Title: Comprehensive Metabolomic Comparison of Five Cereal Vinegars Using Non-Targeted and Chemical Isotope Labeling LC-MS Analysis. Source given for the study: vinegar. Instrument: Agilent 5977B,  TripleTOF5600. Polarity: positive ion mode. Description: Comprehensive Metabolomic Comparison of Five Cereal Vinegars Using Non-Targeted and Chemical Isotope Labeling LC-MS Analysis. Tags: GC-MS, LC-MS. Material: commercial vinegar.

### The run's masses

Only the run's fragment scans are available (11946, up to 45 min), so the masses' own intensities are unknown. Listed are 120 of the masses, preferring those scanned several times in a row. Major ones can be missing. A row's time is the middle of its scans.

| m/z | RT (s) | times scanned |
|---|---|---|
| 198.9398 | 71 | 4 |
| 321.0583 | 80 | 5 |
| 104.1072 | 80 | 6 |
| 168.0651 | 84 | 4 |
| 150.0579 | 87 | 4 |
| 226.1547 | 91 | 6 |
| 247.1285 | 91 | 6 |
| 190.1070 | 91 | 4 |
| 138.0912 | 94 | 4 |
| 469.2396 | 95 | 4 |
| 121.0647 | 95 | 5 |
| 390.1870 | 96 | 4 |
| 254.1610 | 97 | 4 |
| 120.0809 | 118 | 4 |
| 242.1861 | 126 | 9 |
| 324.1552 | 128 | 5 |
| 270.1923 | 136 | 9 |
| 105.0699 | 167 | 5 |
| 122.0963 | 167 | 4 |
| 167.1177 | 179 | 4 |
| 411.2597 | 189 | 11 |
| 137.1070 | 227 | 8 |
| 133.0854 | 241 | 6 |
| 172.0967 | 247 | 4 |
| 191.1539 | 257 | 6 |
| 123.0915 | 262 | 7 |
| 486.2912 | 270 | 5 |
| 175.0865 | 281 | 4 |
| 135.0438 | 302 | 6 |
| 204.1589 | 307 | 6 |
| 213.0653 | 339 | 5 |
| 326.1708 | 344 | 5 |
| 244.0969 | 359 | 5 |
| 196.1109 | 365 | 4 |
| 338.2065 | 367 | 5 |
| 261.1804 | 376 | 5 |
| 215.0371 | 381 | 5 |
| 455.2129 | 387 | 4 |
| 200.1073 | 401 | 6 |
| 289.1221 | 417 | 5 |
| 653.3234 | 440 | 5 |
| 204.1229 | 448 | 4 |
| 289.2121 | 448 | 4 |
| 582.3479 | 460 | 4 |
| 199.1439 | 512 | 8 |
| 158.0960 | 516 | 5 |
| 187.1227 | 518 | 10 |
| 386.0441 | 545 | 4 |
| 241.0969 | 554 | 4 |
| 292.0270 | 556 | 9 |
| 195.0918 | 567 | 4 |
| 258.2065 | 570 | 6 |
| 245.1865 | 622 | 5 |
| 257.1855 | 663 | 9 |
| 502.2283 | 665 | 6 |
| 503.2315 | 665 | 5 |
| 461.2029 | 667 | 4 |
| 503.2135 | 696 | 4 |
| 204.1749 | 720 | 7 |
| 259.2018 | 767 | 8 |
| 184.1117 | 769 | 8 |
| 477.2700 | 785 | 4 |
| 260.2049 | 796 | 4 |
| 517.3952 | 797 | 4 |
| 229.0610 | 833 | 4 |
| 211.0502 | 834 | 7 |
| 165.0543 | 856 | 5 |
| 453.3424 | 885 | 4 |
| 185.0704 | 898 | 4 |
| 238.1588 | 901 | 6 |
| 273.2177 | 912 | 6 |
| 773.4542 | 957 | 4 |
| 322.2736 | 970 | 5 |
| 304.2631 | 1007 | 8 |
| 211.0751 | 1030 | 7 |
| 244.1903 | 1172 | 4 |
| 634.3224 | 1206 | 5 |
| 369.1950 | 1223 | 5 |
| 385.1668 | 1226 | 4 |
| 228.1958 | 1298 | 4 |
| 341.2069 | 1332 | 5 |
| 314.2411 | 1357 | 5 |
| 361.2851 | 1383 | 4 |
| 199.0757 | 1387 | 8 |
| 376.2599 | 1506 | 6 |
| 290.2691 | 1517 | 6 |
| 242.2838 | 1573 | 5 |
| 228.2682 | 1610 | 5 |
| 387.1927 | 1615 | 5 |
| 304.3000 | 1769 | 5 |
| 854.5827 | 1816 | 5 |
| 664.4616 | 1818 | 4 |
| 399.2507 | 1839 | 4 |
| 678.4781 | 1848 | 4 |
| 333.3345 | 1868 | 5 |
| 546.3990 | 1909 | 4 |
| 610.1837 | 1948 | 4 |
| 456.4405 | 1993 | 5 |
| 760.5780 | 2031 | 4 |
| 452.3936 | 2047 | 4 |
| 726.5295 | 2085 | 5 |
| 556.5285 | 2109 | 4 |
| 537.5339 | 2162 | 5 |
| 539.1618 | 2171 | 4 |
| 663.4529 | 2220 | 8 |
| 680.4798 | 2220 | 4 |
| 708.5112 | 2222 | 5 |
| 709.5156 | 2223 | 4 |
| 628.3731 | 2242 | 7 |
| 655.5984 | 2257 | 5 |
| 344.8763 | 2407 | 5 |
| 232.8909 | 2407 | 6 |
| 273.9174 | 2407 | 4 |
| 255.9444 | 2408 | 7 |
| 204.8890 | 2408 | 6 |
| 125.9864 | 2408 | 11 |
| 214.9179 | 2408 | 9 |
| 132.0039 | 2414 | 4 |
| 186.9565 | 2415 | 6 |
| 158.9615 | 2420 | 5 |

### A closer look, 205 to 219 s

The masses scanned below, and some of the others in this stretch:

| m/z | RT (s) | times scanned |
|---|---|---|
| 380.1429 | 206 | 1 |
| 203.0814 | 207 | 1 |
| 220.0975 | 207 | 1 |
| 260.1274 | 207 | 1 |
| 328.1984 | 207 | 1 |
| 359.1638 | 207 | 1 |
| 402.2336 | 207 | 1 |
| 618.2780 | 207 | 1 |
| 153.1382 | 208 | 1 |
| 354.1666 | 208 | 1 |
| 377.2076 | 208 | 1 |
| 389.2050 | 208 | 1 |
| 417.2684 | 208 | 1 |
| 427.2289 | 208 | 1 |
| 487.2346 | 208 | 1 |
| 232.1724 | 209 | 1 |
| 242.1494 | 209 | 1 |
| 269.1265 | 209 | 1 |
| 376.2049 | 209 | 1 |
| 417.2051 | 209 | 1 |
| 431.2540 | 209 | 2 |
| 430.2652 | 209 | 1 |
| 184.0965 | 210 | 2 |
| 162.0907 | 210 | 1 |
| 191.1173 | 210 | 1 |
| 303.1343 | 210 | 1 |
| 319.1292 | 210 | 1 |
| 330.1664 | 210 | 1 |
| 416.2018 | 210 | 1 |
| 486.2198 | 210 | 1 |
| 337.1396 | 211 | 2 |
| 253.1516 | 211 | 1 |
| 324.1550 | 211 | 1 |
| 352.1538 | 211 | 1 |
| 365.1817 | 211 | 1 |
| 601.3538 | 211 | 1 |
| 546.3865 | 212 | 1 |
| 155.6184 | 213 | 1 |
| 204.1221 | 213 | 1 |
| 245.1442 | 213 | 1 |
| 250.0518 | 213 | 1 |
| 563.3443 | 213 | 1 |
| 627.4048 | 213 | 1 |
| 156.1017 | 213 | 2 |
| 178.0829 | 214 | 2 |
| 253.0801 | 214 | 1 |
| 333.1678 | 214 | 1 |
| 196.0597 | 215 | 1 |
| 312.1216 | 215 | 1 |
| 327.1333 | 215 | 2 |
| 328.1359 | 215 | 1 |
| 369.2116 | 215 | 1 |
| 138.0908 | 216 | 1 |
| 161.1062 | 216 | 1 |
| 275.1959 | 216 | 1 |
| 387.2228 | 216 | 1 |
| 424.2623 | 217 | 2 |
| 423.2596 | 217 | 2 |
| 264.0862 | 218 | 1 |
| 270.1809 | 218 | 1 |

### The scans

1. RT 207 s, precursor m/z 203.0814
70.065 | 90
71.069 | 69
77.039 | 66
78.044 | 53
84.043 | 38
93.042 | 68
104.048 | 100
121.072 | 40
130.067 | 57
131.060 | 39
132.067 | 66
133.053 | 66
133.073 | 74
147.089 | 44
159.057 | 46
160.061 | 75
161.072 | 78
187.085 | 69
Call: Losses from the precursor: C2H2O to 161.072. Small ions: 131.060 C8H7N2+, 77.039 C6H5+, 70.065 C4H8N+.

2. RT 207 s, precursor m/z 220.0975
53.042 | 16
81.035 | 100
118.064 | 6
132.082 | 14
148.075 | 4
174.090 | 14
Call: Ion formula probably C12H14NO3+. Another ion of the same compound would help confirm this. Much of the strong signal is not assigned to this ion.

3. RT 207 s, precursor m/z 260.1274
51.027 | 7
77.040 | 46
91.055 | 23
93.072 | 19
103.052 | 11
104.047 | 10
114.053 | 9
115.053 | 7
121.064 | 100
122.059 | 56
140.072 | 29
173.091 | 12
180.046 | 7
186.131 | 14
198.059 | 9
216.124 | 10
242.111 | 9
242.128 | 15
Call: Ion C15H18NO3+, likely [M+H]+ of C15H17NO3; structure open.

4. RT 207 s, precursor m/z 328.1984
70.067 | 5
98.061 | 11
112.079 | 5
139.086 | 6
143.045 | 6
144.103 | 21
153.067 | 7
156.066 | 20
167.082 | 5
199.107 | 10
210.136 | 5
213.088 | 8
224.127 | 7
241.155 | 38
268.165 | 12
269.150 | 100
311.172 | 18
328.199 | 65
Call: Ion C14H26N5O4+, likely [M+H]+ of C14H25N5O4; structure open. Likely class: Carboxylic acids and derivatives.
Peak assignments:
98.061: C5H8NO+
139.086: C7H11N2O+
143.045: C5H7N2O3+
144.103: C7H14NO2+
153.067: C7H9N2O2+
156.066: C7H10NO3+
167.082: C8H11N2O2+
199.107: C9H15N2O3+
210.136: C9H16N5O+
213.088: C9H13N2O4+
241.155: C12H21N2O3+
268.165: C13H22N3O3+
269.150: C13H21N2O4+
311.172: C14H23N4O4+
328.199: C14H26N5O4+ precursor

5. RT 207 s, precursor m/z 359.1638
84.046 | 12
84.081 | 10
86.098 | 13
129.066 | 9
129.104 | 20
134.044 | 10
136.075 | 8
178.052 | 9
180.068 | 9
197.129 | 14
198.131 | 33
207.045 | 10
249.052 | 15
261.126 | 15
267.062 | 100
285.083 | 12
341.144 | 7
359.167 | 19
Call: Ion formula probably C15H24N3O7+. What was isolated is the M+1 isotope of that ion.

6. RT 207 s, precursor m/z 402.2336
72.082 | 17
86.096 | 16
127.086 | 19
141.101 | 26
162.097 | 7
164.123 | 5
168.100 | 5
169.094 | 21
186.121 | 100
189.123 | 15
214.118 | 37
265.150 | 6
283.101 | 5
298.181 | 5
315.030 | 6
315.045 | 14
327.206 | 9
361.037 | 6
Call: Ion formula probably C17H32N5O6+.
Peak assignments:
72.082: C4H10N+
86.096: C5H12N+
127.086: C6H11N2O+
214.118: C9H16N3O3+
265.150: C9H21N4O5+

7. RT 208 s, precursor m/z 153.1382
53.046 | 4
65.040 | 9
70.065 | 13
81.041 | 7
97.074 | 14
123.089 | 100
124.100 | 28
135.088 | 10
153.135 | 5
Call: Composition C9H17N2+; not identified further. Possibly formed in the source. Much of the strong signal is not assigned to this ion.

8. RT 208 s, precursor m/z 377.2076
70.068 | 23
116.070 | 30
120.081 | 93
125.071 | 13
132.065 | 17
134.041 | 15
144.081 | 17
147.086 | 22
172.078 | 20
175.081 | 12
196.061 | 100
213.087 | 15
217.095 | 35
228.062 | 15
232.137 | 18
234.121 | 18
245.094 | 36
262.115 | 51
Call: Small ions: 144.081 C10H10N+, 132.065 C5H10NO3+, 120.081 C8H10N+, 116.070 C5H10NO2+.

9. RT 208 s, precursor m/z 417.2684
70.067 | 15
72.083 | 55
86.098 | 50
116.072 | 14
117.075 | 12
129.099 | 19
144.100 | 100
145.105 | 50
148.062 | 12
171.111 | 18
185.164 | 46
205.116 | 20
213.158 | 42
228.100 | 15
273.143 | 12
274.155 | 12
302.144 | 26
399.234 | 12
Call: Small ions: 116.072 C5H10NO2+.

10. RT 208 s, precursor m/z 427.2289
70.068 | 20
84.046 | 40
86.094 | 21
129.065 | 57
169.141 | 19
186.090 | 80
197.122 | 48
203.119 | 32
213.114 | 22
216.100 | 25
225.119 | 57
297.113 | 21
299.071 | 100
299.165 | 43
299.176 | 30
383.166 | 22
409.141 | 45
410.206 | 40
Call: Losses from the precursor: NH3 to 410.206. Small ions: 84.046 C4H6NO+.

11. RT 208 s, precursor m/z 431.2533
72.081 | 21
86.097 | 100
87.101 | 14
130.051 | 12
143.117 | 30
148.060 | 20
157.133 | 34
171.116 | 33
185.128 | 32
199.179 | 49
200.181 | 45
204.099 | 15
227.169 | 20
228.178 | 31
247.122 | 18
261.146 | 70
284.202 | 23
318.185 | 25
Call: Small ions: 130.051 C5H8NO3+, 86.097 C5H12N+, 72.081 C4H10N+.

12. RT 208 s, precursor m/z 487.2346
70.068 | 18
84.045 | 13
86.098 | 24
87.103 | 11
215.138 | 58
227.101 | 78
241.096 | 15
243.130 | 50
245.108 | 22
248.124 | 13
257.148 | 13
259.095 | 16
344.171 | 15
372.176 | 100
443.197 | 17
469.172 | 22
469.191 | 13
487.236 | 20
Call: Small ions: 86.098 C5H12N+, 84.045 C4H6NO+.

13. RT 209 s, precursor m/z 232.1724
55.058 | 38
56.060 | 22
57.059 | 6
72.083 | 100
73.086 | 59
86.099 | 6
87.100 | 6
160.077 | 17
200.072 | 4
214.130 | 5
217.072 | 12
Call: Ion formula probably C11H23N2O3+. What was isolated is the M+1 isotope of that ion.

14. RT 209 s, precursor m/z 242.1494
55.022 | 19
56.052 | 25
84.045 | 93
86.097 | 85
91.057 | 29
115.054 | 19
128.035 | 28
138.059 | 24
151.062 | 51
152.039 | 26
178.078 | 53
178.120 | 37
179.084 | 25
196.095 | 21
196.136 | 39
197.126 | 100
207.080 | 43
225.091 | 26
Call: Small ions: 128.035 C5H6NO3+, 86.097 C5H12N+, 84.045 C4H6NO+.

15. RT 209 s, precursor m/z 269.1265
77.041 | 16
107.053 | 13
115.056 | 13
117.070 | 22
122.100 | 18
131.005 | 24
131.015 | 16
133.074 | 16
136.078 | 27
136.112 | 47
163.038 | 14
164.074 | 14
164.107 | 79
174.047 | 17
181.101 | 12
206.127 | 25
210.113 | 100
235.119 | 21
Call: Small ions: 136.112 C9H14N+, 117.070 C9H9+, 115.056 C9H7+.

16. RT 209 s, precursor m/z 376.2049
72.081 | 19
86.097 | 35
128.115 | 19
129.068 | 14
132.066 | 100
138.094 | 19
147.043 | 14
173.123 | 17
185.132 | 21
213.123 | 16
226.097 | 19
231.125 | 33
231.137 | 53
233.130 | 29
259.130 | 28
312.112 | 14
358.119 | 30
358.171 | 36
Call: Small ions: 132.066 C5H10NO3+, 86.097 C5H12N+, 72.081 C4H10N+.

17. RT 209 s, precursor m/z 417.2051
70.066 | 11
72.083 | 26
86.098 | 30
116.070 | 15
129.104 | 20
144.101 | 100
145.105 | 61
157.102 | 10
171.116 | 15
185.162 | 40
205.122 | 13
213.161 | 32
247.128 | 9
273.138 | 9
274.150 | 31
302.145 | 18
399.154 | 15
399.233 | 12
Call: Small ions: 157.102 C12H13+, 70.066 C4H8N+.

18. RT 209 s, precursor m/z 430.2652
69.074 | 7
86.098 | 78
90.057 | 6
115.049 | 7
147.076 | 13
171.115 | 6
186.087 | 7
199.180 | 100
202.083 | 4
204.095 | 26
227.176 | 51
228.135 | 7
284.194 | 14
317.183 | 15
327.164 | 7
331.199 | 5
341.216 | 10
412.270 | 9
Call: Ion C19H36N5O6+, likely [M+H]+ of C19H35N5O6; structure open.
Peak assignments:
86.098: C5H12N+
186.087: C7H12N3O3+
199.180: C11H23N2O+
202.083: C7H12N3O4+
227.176: C12H23N2O2+
228.135: C10H18N3O3+
284.194: C9H26N5O5+
317.183: C13H25N4O5+
331.199: C14H27N4O5+

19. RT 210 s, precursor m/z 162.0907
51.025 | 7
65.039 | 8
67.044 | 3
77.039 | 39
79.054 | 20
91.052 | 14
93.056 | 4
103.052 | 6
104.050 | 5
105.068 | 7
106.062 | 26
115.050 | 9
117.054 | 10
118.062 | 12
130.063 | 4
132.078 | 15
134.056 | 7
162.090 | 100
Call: Small ions: 104.050 C7H6N+, 79.054 C6H7+, 77.039 C6H5+, 65.039 C5H5+.

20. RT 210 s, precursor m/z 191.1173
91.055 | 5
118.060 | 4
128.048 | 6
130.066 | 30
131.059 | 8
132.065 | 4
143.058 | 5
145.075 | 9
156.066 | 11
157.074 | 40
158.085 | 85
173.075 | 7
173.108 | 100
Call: Ion C11H15N2O+, likely [M+H]+ of C11H14N2O; structure open.
Peak assignments:
91.055: C7H7+
130.066: C9H8N+
145.075: C9H9N2+
158.085: C10H10N2+•
173.108: C11H13N2+

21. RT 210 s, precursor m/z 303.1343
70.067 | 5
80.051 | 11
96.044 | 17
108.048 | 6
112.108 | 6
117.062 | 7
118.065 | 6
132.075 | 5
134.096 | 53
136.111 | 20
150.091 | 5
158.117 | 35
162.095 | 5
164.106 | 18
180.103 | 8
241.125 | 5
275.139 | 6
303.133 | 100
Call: Losses from the precursor: CO to 275.139. Small ions: 118.065 C8H8N+.

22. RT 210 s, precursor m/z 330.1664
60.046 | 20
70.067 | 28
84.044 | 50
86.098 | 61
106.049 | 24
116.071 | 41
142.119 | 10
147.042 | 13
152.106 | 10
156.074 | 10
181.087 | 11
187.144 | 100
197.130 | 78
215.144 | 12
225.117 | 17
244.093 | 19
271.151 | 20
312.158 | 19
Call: Ion formula probably C14H24N3O6+. This scan alone may not settle the call.
Peak assignments:
84.044: C4H6NO+
86.098: C5H12N+
106.049: C3H8NO3+
116.071: C5H10NO2+
147.042: C7H5N3O+•
181.087: C10H13O3+
187.144: C9H19N2O2+
197.130: C10H17N2O2+
244.093: C9H14N3O5+
271.151: C12H21N3O4+•
312.158: C14H22N3O5+
Possible structures (probability):
Glu-Ile-Ser, CCC(C)C(NC(=O)C(N)CCC(=O)O)C(=O)NC(CO)C(=O)O as [M+H-H2O]+ (0.08)
CCC(C)C(NC(=O)C1CCC(=O)N1)C(=O)NC(CO)C(=O)O as [M+H]+ (in silico) (0.05)
none of these (0.87)

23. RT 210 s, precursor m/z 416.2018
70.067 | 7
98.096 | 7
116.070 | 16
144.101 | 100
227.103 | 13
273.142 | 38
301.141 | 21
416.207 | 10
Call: Ion formula probably C18H30N3O8+.
Peak assignments:
98.096: C6H12N+
116.070: C5H10NO2+
144.101: C7H14NO2+
227.103: C10H15N2O4+
301.141: C13H21N2O6+
416.207: C18H30N3O8+ precursor

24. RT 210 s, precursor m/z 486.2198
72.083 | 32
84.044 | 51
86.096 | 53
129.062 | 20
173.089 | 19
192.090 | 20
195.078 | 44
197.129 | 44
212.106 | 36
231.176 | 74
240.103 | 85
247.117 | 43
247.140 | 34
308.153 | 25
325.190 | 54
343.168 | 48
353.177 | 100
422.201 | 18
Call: Small ions: 86.096 C5H12N+, 84.044 C4H6NO+.

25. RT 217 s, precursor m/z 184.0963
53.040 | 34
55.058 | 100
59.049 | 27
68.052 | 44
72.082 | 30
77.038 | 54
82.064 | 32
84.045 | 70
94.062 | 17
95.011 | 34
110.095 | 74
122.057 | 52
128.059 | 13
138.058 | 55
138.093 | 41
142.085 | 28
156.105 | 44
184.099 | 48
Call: Ion C9H14NO3+, likely [M+H]+ of C9H13NO3; structure open.

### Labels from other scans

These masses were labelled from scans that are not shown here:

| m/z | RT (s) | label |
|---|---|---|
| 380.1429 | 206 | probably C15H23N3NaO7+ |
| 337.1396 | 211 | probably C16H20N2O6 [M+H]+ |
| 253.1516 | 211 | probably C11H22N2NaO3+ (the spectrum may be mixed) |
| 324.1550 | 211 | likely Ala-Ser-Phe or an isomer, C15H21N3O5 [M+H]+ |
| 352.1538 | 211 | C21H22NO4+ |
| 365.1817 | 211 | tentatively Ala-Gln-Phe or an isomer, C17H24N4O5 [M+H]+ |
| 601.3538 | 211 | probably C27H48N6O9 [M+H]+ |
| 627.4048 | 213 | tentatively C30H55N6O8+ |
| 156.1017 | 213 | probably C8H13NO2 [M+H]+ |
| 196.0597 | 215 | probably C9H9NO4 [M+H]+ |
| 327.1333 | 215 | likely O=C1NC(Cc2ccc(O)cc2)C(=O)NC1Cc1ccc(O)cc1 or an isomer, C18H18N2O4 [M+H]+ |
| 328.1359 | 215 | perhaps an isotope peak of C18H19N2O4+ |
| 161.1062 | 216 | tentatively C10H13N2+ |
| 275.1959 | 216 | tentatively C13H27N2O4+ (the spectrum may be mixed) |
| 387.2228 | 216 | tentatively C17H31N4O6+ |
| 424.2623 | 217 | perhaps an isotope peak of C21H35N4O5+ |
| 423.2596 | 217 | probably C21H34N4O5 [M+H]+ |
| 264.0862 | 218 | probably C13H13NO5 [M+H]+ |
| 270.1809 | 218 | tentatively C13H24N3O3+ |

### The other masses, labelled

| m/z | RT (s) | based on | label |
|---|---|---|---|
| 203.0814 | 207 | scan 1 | unlabelled |
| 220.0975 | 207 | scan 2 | tentatively C12H14NO3+ (the spectrum may be mixed) |
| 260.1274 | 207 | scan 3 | probably C15H17NO3 [M+H]+ |
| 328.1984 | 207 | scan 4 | probably C14H25N5O4 [M+H]+ |
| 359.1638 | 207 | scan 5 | perhaps an isotope peak of C15H24N3O7+ |
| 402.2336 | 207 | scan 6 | tentatively C17H32N5O6+ |
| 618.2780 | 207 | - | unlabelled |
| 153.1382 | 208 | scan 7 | probably C9H17N2+ (the spectrum may be mixed) |
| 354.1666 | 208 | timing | probably [M+NH4]+ of the molecule that gives 337.1396 (C16H20N2O6) |
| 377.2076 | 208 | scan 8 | unlabelled |
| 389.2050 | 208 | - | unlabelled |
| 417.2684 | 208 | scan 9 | unlabelled |
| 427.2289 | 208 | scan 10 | unlabelled |
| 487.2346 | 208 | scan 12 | unlabelled |
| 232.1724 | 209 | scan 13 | perhaps an isotope peak of C11H23N2O3+ |
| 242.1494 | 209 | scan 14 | unlabelled |
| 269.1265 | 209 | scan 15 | unlabelled |
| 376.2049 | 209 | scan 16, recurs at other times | unlabelled (perhaps background, or a peak's tail) |
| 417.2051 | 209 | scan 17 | unlabelled |
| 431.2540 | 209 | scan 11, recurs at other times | unlabelled (perhaps background, or a peak's tail) |
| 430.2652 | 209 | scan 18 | probably C19H35N5O6 [M+H]+ |
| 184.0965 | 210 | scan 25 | probably C9H13NO3 [M+H]+ |
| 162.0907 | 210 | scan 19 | unlabelled |
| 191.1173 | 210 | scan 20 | probably C11H14N2O [M+H]+ |
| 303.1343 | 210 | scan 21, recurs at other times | unlabelled (perhaps background, or a peak's tail) |
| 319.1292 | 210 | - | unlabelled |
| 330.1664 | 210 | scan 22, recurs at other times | tentatively C14H24N3O6+ (perhaps background, or a peak's tail) |
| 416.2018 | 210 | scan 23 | tentatively C18H30N3O8+ |
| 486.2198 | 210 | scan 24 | unlabelled |
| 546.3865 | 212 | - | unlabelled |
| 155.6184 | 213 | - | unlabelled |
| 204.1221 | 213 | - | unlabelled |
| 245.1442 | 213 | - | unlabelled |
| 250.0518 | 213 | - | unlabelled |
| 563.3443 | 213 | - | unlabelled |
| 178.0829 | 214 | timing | probably [M+Na]+ of the molecule that gives 156.1017 (C8H13NO2) |
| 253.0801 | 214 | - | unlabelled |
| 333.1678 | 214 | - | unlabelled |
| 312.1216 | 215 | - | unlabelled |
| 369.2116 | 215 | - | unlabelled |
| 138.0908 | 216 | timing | probably [M+H-H2O]+ of the molecule that gives 156.1017 (C8H13NO2) |

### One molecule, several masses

- At 211 s, 2 masses probably come from one molecule, C16H20N2O6: 337.1396 [M+H]+ and 354.1666 [M+NH4]+.
- At 213 s, 3 masses probably come from one molecule, C8H13NO2: 156.1017 [M+H]+, 178.0829 [M+Na]+ and 138.0908 [M+H-H2O]+.